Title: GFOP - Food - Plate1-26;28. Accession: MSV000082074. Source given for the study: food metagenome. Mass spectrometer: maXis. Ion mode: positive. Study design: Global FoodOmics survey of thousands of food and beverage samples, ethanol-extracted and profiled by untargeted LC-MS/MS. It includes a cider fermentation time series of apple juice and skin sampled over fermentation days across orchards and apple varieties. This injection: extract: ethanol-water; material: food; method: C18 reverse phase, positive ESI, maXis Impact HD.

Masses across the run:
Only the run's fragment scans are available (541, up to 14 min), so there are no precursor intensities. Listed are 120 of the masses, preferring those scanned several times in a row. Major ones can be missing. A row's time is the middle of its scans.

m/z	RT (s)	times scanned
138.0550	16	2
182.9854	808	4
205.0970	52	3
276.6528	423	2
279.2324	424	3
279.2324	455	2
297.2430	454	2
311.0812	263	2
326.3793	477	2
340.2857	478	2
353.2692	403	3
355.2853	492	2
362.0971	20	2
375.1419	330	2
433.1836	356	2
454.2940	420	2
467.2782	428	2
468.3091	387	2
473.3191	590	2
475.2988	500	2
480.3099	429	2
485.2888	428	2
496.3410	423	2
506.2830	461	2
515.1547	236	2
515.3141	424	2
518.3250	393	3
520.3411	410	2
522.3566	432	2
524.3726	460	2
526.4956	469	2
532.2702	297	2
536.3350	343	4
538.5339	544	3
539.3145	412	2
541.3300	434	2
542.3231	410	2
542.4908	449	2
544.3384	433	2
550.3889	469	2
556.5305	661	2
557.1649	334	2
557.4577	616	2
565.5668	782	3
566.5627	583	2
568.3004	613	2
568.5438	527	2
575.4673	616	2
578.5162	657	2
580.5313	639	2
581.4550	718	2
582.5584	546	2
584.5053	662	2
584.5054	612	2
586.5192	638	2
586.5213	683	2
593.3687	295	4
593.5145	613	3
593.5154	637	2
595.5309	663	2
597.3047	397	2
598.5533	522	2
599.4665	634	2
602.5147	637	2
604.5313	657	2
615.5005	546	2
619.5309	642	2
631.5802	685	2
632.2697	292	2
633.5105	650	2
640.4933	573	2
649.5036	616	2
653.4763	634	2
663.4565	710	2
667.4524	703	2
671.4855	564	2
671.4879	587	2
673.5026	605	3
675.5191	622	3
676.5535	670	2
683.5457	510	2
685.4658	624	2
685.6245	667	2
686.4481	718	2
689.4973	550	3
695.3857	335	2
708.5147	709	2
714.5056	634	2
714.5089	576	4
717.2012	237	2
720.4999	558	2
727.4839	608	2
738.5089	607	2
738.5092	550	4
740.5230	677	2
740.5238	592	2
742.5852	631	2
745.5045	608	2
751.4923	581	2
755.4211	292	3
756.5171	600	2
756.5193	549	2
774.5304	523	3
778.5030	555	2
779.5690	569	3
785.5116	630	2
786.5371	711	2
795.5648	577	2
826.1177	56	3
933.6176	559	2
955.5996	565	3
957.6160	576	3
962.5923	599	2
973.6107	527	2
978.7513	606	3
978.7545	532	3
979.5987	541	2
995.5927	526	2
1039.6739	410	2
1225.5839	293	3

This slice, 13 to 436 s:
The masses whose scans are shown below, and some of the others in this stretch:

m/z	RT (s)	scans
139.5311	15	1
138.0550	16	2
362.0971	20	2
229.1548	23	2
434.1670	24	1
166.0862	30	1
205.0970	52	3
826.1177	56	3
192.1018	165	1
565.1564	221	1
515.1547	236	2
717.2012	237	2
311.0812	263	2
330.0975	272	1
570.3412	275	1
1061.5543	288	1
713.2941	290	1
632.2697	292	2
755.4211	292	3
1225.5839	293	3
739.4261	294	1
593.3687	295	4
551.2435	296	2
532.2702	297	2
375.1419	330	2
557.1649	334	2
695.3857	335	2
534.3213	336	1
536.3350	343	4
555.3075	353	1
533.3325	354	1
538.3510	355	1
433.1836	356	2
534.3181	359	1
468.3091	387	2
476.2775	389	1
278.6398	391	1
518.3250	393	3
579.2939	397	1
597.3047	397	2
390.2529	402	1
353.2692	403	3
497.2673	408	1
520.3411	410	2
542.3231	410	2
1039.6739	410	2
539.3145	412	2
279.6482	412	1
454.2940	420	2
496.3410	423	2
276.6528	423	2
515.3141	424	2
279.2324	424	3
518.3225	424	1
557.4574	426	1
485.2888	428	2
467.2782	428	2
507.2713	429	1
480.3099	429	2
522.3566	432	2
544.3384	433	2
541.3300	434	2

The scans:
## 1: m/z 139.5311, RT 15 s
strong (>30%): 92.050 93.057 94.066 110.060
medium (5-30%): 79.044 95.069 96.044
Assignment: No formula scored well. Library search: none.

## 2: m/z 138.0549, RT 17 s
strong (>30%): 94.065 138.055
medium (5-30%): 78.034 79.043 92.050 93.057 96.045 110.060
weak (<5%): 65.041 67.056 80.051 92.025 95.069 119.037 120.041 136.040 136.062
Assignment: Ion formula C7H8NO2+; adduct and structure open. Estimated probability 1.00. Class: Pyridines and derivatives.
Assigned peaks:
- m/z 78.034 C5H4N+
- m/z 79.043 C5H5N+•
- m/z 80.051 C5H6N+
- m/z 92.050 C6H6N+
- m/z 93.057 C6H7N+•
- m/z 94.065 C6H8N+
- m/z 96.045 C5H6NO+
- m/z 110.060 C6H8NO+
- m/z 138.055 precursor

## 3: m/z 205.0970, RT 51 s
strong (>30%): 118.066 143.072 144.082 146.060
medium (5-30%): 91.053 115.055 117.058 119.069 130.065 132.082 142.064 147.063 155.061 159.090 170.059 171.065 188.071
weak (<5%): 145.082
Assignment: [M+H]+ of Tryptophan (C11H12N2O2); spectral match. NC(Cc1c[nH]c2ccccc12)C(=O)O Regioisomers cannot be ruled out by MS2. Belongs to Organoheterocyclic compounds / Indoles and derivatives.
Assigned peaks:
- m/z 115.055 C9H7+
- m/z 117.058 C8H7N+•
- m/z 118.066 C8H8N+
- m/z 130.065 C9H8N+ indolylmethyl (quinolinium)
- m/z 144.082 C10H10N+
- m/z 146.060 C9H8NO+
- m/z 188.071 C11H10NO2+

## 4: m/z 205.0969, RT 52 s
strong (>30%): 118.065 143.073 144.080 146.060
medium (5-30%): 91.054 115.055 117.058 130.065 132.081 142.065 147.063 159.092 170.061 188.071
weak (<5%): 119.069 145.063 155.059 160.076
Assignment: [M+H]+, C11H12N2O2, NC(Cc1c[nH]c2ccccc12)C(=O)O, Tryptophan [level 2] Isomers are not excluded. Belongs to Organoheterocyclic compounds / Indoles and derivatives.
Assigned peaks:
- m/z 91.054 C7H7+
- m/z 115.055 C9H7+
- m/z 117.058 C8H7N+•
- m/z 118.065 C8H8N+
- m/z 130.065 C9H8N+ indolylmethyl (quinolinium)
- m/z 132.081 C9H10N+
- m/z 142.065 C10H8N+
- m/z 143.073 C10H9N+•
- m/z 146.060 C9H8NO+
- m/z 159.092 C10H11N2+ tryptophan immonium
- m/z 170.061 C11H8NO+
- m/z 188.071 C11H10NO2+

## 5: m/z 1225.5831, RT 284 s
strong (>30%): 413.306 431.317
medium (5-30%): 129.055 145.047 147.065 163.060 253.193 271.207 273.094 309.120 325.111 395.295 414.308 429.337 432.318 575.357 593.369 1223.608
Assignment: [M+H]+ of C57H92O28; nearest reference CC1OC(OC2C(CO)OC(OC3CCC4(C)C(=CCC5C4CCC4(C)C5CC5OC6(CCC(C)(COC7OC(CO)C(O)C(O)C7O)O6)C(C)C54)C3)C(OC3OC(CO)C(O)C(OC4OC(CO)C(O)C(O)C4O)C3O)C2O)C(O)C(O)C1O, or a close isomer. Compound class: Steroids and steroid derivatives.
Assigned peaks:
- m/z 129.055 C6H9O3+
- m/z 147.065 C6H11O4+
- m/z 163.060 C6H11O5+
- m/z 271.207 C19H27O+
- m/z 309.120 C12H21O9+
- m/z 395.295 C27H39O2+
- m/z 413.306 C27H41O3+
- m/z 431.317 C27H43O4+

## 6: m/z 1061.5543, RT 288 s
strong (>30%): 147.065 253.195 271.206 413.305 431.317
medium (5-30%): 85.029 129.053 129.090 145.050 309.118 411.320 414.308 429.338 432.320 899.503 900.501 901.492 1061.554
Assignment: C52H85O22+; most likely C52H84O22 as [M+H]+. No structure assigned. Estimated probability 0.75.
Assigned peaks:
- m/z 85.029 C4H5O2+
- m/z 145.050 C6H9O4+
- m/z 147.065 C6H11O4+
- m/z 253.195 C19H25+
- m/z 271.206 C19H27O+
- m/z 309.118 C12H21O9+
- m/z 413.305 C27H41O3+
- m/z 429.338 C28H45O3+
- m/z 431.317 C27H43O4+
- m/z 899.503 C46H75O17+
- m/z 901.492 C49H73O15+
- m/z 1061.554 precursor

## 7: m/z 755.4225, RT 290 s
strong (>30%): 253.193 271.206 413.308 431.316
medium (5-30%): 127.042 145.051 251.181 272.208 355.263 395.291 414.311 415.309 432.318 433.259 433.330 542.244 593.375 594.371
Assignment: C39H63O14+; most likely C39H62O14 as [M+H]+. No structure assigned. Estimated probability 0.97. Class: Steroids and steroid derivatives.
Assigned peaks:
- m/z 145.051 C6H9O4+
- m/z 251.181 C19H23+
- m/z 271.206 C19H27O+
- m/z 355.263 C24H35O2+
- m/z 413.308 C27H41O3+
- m/z 415.309 C23H43O6+
- m/z 431.316 C27H43O4+
- m/z 433.259 C25H37O6+
- m/z 433.330 C27H45O4+

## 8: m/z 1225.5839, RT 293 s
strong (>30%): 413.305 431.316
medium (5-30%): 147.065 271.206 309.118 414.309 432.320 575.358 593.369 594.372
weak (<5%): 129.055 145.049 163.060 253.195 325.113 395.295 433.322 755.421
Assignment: C57H92O28, [M+H]+, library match (level 2). SMILES CC1OC(OC2C(CO)OC(OC3CCC4(C)C(=CCC5C4CCC4(C)C5CC5OC6(CCC(C)(COC7OC(CO)C(O)C(O)C7O)O6)C(C)C54)C3)C(OC3OC(CO)C(O)C(OC4OC(CO)C(O)C(O)C4O)C3O)C2O)C(O)C(O)C1O No standard was run, so an isomer is possible. (Lipids and lipid-like molecules / Steroids and steroid derivatives).
Assigned peaks:
- m/z 129.055 C6H9O3+
- m/z 145.049 C6H9O4+
- m/z 147.065 C6H11O4+
- m/z 163.060 C6H11O5+
- m/z 253.195 C19H25+
- m/z 271.206 C19H27O+
- m/z 309.118 C12H21O9+
- m/z 325.113 C12H21O10+
- m/z 395.295 C27H39O2+
- m/z 413.305 C27H41O3+
- m/z 431.316 C27H43O4+

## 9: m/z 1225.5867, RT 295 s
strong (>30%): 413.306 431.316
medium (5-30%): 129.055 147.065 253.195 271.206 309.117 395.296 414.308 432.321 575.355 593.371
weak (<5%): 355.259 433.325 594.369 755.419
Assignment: Level 2: C57H92O28 | [M+H]+ | OC1C(CO)OC(OC2C(OC3CCC4(C)C(=CCC5C4CCC4(C)C5CC5OC6(CCC(C)(COC7OC(CO)C(O)C(O)C7O)O6)C(C)C54)C3)OC(CO)C(OC3OC(C)C(O)C(O)C3O)C2O)C(O)C1OC1OC(CO)C(O)C(O)C1O Stereochemistry is not determined. Compound class: Lipids and lipid-like molecules / Steroids and steroid derivatives.
Assigned peaks:
- m/z 129.055 C6H9O3+
- m/z 147.065 C6H11O4+
- m/z 253.195 C19H25+
- m/z 271.206 C19H27O+
- m/z 309.117 C12H21O9+
- m/z 395.296 C27H39O2+
- m/z 413.306 C27H41O3+
- m/z 431.316 C27H43O4+

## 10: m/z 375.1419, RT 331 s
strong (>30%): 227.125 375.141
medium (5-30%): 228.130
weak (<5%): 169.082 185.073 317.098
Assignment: Best ion formula, uncertain: C18H24NaO7+. Estimated probability 0.50.
Assigned peaks:
- m/z 227.125 C10H20NaO4+
- m/z 375.141 precursor

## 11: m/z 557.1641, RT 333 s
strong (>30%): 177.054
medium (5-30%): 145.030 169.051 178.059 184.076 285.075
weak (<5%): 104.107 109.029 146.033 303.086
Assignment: Ion formula C28H29O12+; adduct and structure open. Estimated probability 0.91. Class: Cinnamic acids and derivatives.
Assigned peaks:
- m/z 145.030 C9H5O2+
- m/z 169.051 C8H9O4+
- m/z 177.054 C10H9O3+
- m/z 285.075 C16H13O5+

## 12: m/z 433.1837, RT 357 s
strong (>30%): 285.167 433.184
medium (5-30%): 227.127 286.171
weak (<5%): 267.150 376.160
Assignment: Best ion formula, uncertain: C21H30NaO8+. Estimated probability 0.73.
Assigned peaks:
- m/z 285.167 C13H26NaO5+
- m/z 433.184 precursor

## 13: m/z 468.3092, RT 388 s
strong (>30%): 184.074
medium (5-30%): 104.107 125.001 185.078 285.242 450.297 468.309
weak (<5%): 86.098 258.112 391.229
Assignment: Fragments are those of a lysophosphatidylcholine. Mass fits LPC 14:0, C22H46NO7P, as [M+H]+.
Assigned peaks:
- m/z 104.107 C5H14NO+
- m/z 125.001 C2H6O4P+
- m/z 184.074 C5H15NO4P+
- m/z 285.242 C17H33O3+
- m/z 450.297 C22H45NO6P+
- m/z 468.309 precursor

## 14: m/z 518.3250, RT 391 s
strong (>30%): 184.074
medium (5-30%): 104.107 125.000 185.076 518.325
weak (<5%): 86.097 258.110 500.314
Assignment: Lipid: LPC 18:3 (C26H48NO7P, [M+H]+). Double-bond position and branching are not determined.
Assigned peaks:
- m/z 86.097 C5H12N+
- m/z 104.107 C5H14NO+
- m/z 125.000 C2H6O4P+
- m/z 184.074 C5H15NO4P+
- m/z 518.325 precursor

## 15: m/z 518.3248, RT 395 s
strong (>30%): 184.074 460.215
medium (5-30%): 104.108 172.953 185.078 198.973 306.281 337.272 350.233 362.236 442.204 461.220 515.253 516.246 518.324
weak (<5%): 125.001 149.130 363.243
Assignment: Level 3: LPC 18:3 | C26H48NO7P | [M+H]+. Double-bond position and branching are not determined.
Assigned peaks:
- m/z 104.108 C5H14NO+
- m/z 184.074 C5H15NO4P+
- m/z 306.281 C20H36NO+
- m/z 350.233 C20H32NO4+
- m/z 518.324 precursor

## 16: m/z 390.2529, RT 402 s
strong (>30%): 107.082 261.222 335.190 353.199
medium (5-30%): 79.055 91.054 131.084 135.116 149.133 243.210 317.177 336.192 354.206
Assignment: Small ions: 149.133 C11H17+, 91.054 C7H7+, 79.055 C6H7+. No formula scored well. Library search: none.

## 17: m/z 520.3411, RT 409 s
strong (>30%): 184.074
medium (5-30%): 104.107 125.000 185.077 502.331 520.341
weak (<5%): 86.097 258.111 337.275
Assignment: lysophosphatidylcholine; LPC 18:2; C26H50NO7P; [M+H]+. The chain is known only by its carbons and double bonds.
Assigned peaks:
- m/z 104.107 C5H14NO+
- m/z 125.000 C2H6O4P+
- m/z 184.074 C5H15NO4P+
- m/z 502.331 C26H49NO6P+
- m/z 520.341 precursor

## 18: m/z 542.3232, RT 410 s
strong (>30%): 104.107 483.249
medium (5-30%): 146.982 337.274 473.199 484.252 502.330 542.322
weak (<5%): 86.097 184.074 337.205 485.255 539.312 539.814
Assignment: Appears at about the same time as scan 17, and together they fit one molecule, C26H50NO7P, as [M+H]+ there and [M+Na]+ here. That would make the ion C26H50NNaO7P+.
Assigned peaks:
- m/z 86.097 C5H12N+
- m/z 104.107 C5H14NO+
- m/z 146.982 C2H5NaO4P+
- m/z 483.249 C23H41NaO7P+

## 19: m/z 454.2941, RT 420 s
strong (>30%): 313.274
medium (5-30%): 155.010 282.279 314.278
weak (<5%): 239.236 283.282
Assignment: Level 3: LPE 16:0 | C21H44NO7P | [M+H]+.
Assigned peaks:
- m/z 155.010 C3H8O5P+
- m/z 282.279 C18H36NO+
- m/z 313.274 C19H37O3+

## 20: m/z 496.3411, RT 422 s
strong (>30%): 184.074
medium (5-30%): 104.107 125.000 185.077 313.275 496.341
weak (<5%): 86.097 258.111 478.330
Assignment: [M+H]+ of LPC 16:0, C24H50NO7P (rule-based lipid annotation).
Assigned peaks:
- m/z 86.097 C5H12N+
- m/z 104.107 C5H14NO+
- m/z 125.000 C2H6O4P+
- m/z 184.074 C5H15NO4P+
- m/z 313.275 C19H37O3+
- m/z 478.330 C24H49NO6P+
- m/z 496.341 precursor

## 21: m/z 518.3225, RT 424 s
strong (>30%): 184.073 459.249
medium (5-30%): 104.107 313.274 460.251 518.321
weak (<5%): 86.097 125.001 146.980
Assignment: Appears at about the same time as scan 20, and the two masses fit one molecule, C24H50NO7P, as [M+H]+ there and [M+Na]+ here. The ion is then C24H50NNaO7P+.
Assigned peaks:
- m/z 104.107 C5H14NO+
- m/z 313.274 C19H37O3+
- m/z 459.249 C21H41NaO7P+

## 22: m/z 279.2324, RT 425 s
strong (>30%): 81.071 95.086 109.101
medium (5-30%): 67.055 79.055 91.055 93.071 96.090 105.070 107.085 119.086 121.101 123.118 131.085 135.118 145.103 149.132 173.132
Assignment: Lipid FA 18:3 (C18H30O2, [M+H]+), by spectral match. Class: fatty acid.
Assigned peaks:
- m/z 67.055 C5H7+
- m/z 79.055 C6H7+
- m/z 81.071 C6H9+
- m/z 91.055 C7H7+
- m/z 93.071 C7H9+
- m/z 95.086 C7H11+
- m/z 105.070 C8H9+
- m/z 107.085 C8H11+
- m/z 109.101 C8H13+
- m/z 119.086 C9H11+
- m/z 121.101 C9H13+
- m/z 123.118 C9H15+
- m/z 131.085 C10H11+
- m/z 135.118 C10H15+
- m/z 149.132 C11H17+

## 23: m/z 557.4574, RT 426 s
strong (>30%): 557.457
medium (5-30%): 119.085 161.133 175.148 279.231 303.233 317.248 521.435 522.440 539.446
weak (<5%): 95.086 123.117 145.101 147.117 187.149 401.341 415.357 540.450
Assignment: Elutes with scan 22, and the two masses fit one molecule, C18H30O2, as [M+H]+ there and [2M+H]+ here. So this ion is probably C36H61O4+.
Assigned peaks:
- m/z 95.086 C7H11+
- m/z 119.085 C9H11+
- m/z 123.117 C9H15+
- m/z 145.101 C11H13+
- m/z 147.117 C11H15+
- m/z 161.133 C12H17+
- m/z 175.148 C13H19+
- m/z 187.149 C14H19+
- m/z 279.231 C18H31O2+
- m/z 303.233 C20H31O2+
- m/z 317.248 C21H33O2+
- m/z 401.341 C27H45O2+
- m/z 415.357 C28H47O2+
- m/z 521.435 C36H57O2+
- m/z 539.446 C36H59O3+
- m/z 557.457 precursor

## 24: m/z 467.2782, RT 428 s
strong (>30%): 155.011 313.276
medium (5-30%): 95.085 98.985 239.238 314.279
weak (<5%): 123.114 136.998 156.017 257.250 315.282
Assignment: Ion formula C22H44O8P+; adduct and structure open. Estimated probability 0.95. Class: Glycerophospholipids.
Assigned peaks:
- m/z 98.985 H4O4P+
- m/z 155.011 C3H8O5P+
- m/z 239.238 C16H31O+
- m/z 313.276 C19H37O3+

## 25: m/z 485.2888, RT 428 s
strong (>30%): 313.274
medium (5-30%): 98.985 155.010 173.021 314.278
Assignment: C22H45O9P, seen as [M+H]+: LPG 16:0. Branching and the place of the chain on the backbone are not determined. Belongs to lysophosphatidylglycerol.
Assigned peaks:
- m/z 155.010 C3H8O5P+
- m/z 173.021 C3H10O6P+
- m/z 313.274 C19H37O3+

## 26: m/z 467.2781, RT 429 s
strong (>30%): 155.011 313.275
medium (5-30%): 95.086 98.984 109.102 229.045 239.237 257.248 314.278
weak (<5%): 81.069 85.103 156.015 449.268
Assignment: Appears at about the same time as scan 25, and the two masses fit one molecule, C22H45O9P, as [M+H]+ there and [M+H-H2O]+ here. The ion is then C22H44O8P+.
Assigned peaks:
- m/z 95.086 C7H11+
- m/z 98.984 H4O4P+
- m/z 109.102 C8H13+
- m/z 155.011 C3H8O5P+
- m/z 239.237 C16H31O+
- m/z 257.248 C16H33O2+
- m/z 313.275 C19H37O3+

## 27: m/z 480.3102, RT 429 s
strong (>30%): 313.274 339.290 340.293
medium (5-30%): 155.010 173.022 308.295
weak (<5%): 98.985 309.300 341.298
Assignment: Lipid: LPE 18:1 (C23H46NO7P, [M+H]+). The chain is known only by its carbons and double bonds.
Assigned peaks:
- m/z 98.985 H4O4P+
- m/z 155.010 C3H8O5P+
- m/z 173.022 C3H10O6P+
- m/z 308.295 C20H38NO+
- m/z 313.274 C19H37O3+
- m/z 339.290 C21H39O3+

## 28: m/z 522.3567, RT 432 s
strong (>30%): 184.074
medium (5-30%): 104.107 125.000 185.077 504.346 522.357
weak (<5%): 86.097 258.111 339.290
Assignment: LPC 18:1, C26H52NO7P, [M+H]+; lysophosphatidylcholine by its class-specific fragments. The chain is known only by its carbons and double bonds.
Assigned peaks:
- m/z 104.107 C5H14NO+
- m/z 125.000 C2H6O4P+
- m/z 184.074 C5H15NO4P+
- m/z 339.290 C21H39O3+
- m/z 504.346 C26H51NO6P+
- m/z 522.357 precursor

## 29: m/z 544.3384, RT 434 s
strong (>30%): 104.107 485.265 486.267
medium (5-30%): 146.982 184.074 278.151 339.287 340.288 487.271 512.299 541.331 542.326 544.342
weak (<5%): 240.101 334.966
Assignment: Appears at about the same time as scan 28, and together they fit one molecule, C26H52NO7P, as [M+H]+ there and [M+Na]+ here. So this ion is probably C26H52NNaO7P+.
Assigned peaks:
- m/z 104.107 C5H14NO+
- m/z 146.982 C2H5NaO4P+
- m/z 339.287 C19H40NaO3+
- m/z 485.265 C23H43NaO7P+
- m/z 544.342 precursor

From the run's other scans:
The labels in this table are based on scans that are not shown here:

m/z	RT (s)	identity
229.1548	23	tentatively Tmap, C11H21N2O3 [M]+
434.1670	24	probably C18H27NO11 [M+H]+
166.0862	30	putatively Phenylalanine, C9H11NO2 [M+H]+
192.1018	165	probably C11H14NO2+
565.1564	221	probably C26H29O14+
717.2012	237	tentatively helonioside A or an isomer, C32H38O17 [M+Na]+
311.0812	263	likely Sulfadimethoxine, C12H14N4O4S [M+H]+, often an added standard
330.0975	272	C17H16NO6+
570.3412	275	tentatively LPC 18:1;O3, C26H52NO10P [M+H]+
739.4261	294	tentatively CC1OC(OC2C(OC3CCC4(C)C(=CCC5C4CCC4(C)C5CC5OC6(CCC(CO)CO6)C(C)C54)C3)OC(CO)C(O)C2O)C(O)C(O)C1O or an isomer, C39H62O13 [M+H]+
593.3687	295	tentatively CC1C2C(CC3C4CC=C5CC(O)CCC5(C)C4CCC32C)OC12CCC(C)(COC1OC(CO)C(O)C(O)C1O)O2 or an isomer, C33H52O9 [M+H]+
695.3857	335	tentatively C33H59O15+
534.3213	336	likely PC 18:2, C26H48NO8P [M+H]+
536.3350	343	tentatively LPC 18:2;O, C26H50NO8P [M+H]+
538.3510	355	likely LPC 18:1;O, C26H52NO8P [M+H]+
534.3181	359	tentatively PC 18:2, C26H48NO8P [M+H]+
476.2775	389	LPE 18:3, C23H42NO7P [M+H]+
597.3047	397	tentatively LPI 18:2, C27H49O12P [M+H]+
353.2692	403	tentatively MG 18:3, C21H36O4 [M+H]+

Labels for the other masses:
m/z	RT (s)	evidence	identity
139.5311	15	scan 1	unassigned
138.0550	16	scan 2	C7H8NO2+
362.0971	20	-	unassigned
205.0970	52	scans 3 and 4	putatively Tryptophan, C11H12N2O2 [M+H]+
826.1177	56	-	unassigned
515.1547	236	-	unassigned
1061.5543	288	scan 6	probably C52H84O22 [M+H]+
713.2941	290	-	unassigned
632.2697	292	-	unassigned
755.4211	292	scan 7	probably C39H62O14 [M+H]+
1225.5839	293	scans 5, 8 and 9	putatively CC1OC(OC2C(CO)OC(OC3CCC4(C)C(=CCC5C4CCC4(C)C5CC5OC6(CCC(C)(COC7OC(CO)C(O)C(O)C7O)O6)C(C)C54)C3)C(OC3OC(CO)C(O)C(OC4OC(CO)C(O)C(O)C4O)C3O)C2O)C(O)C(O)C1O or an isomer, C57H92O28 [M+H]+
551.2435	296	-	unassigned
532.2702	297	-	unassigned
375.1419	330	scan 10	tentatively C18H24NaO7+
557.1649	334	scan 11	C28H29O12+
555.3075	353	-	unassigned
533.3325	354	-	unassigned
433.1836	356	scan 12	tentatively C21H30NaO8+
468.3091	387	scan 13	LPC 14:0, C22H46NO7P [M+H]+
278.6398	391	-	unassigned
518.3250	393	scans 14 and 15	LPC 18:3, C26H48NO7P [M+H]+
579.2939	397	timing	probably [M+H-H2O]+ of the molecule that gives 597.3047 (tentatively LPI 18:2)
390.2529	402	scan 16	unassigned
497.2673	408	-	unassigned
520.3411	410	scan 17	LPC 18:2, C26H50NO7P [M+H]+
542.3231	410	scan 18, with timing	probably [M+Na]+ of the molecule that gives 520.3411 (LPC 18:2)
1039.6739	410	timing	probably [2M+H]+ of the molecule that gives 520.3411 (LPC 18:2)
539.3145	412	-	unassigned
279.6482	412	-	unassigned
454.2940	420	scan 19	LPE 16:0, C21H44NO7P [M+H]+
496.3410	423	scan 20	LPC 16:0, C24H50NO7P [M+H]+
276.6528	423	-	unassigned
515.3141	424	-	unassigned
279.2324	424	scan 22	putatively FA 18:3, C18H30O2 [M+H]+
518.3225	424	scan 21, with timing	probably [M+Na]+ of the molecule that gives 496.3410 (LPC 16:0)
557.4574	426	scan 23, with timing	probably [2M+H]+ of the molecule that gives 279.2324 (putatively FA 18:3)
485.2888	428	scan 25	putatively LPG 16:0, C22H45O9P [M+H]+
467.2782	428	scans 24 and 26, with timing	probably [M+H-H2O]+ of the molecule that gives 485.2888 (putatively LPG 16:0)
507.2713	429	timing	probably [M+Na]+ of the molecule that gives 485.2888 (putatively LPG 16:0)
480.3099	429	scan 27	LPE 18:1, C23H46NO7P [M+H]+
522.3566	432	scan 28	LPC 18:1, C26H52NO7P [M+H]+
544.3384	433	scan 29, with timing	probably [M+Na]+ of the molecule that gives 522.3566 (LPC 18:1)
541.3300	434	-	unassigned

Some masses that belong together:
- At 397 s, 2 masses probably come from one molecule, tentatively LPI 18:2 (C27H49O12P): 597.3047 [M+H]+ and 579.2939 [M+H-H2O]+.
- At 410 s, 3 masses probably come from one molecule, LPC 18:2 (C26H50NO7P): 520.3411 [M+H]+, 542.3231 [M+Na]+ and 1039.6739 [2M+H]+.
- At 423 s, 2 masses probably come from one molecule, LPC 16:0 (C24H50NO7P): 496.3410 [M+H]+ and 518.3225 [M+Na]+.
- At 424 s, 2 masses probably come from one molecule, putatively FA 18:3 (C18H30O2): 279.2324 [M+H]+ and 557.4574 [2M+H]+.
- At 428 s, 3 masses probably come from one molecule, putatively LPG 16:0 (C22H45O9P): 485.2888 [M+H]+, 507.2713 [M+Na]+ and 467.2782 [M+H-H2O]+.
- At 432 s, 2 masses probably come from one molecule, LPC 18:1 (C26H52NO7P): 522.3566 [M+H]+ and 544.3384 [M+Na]+.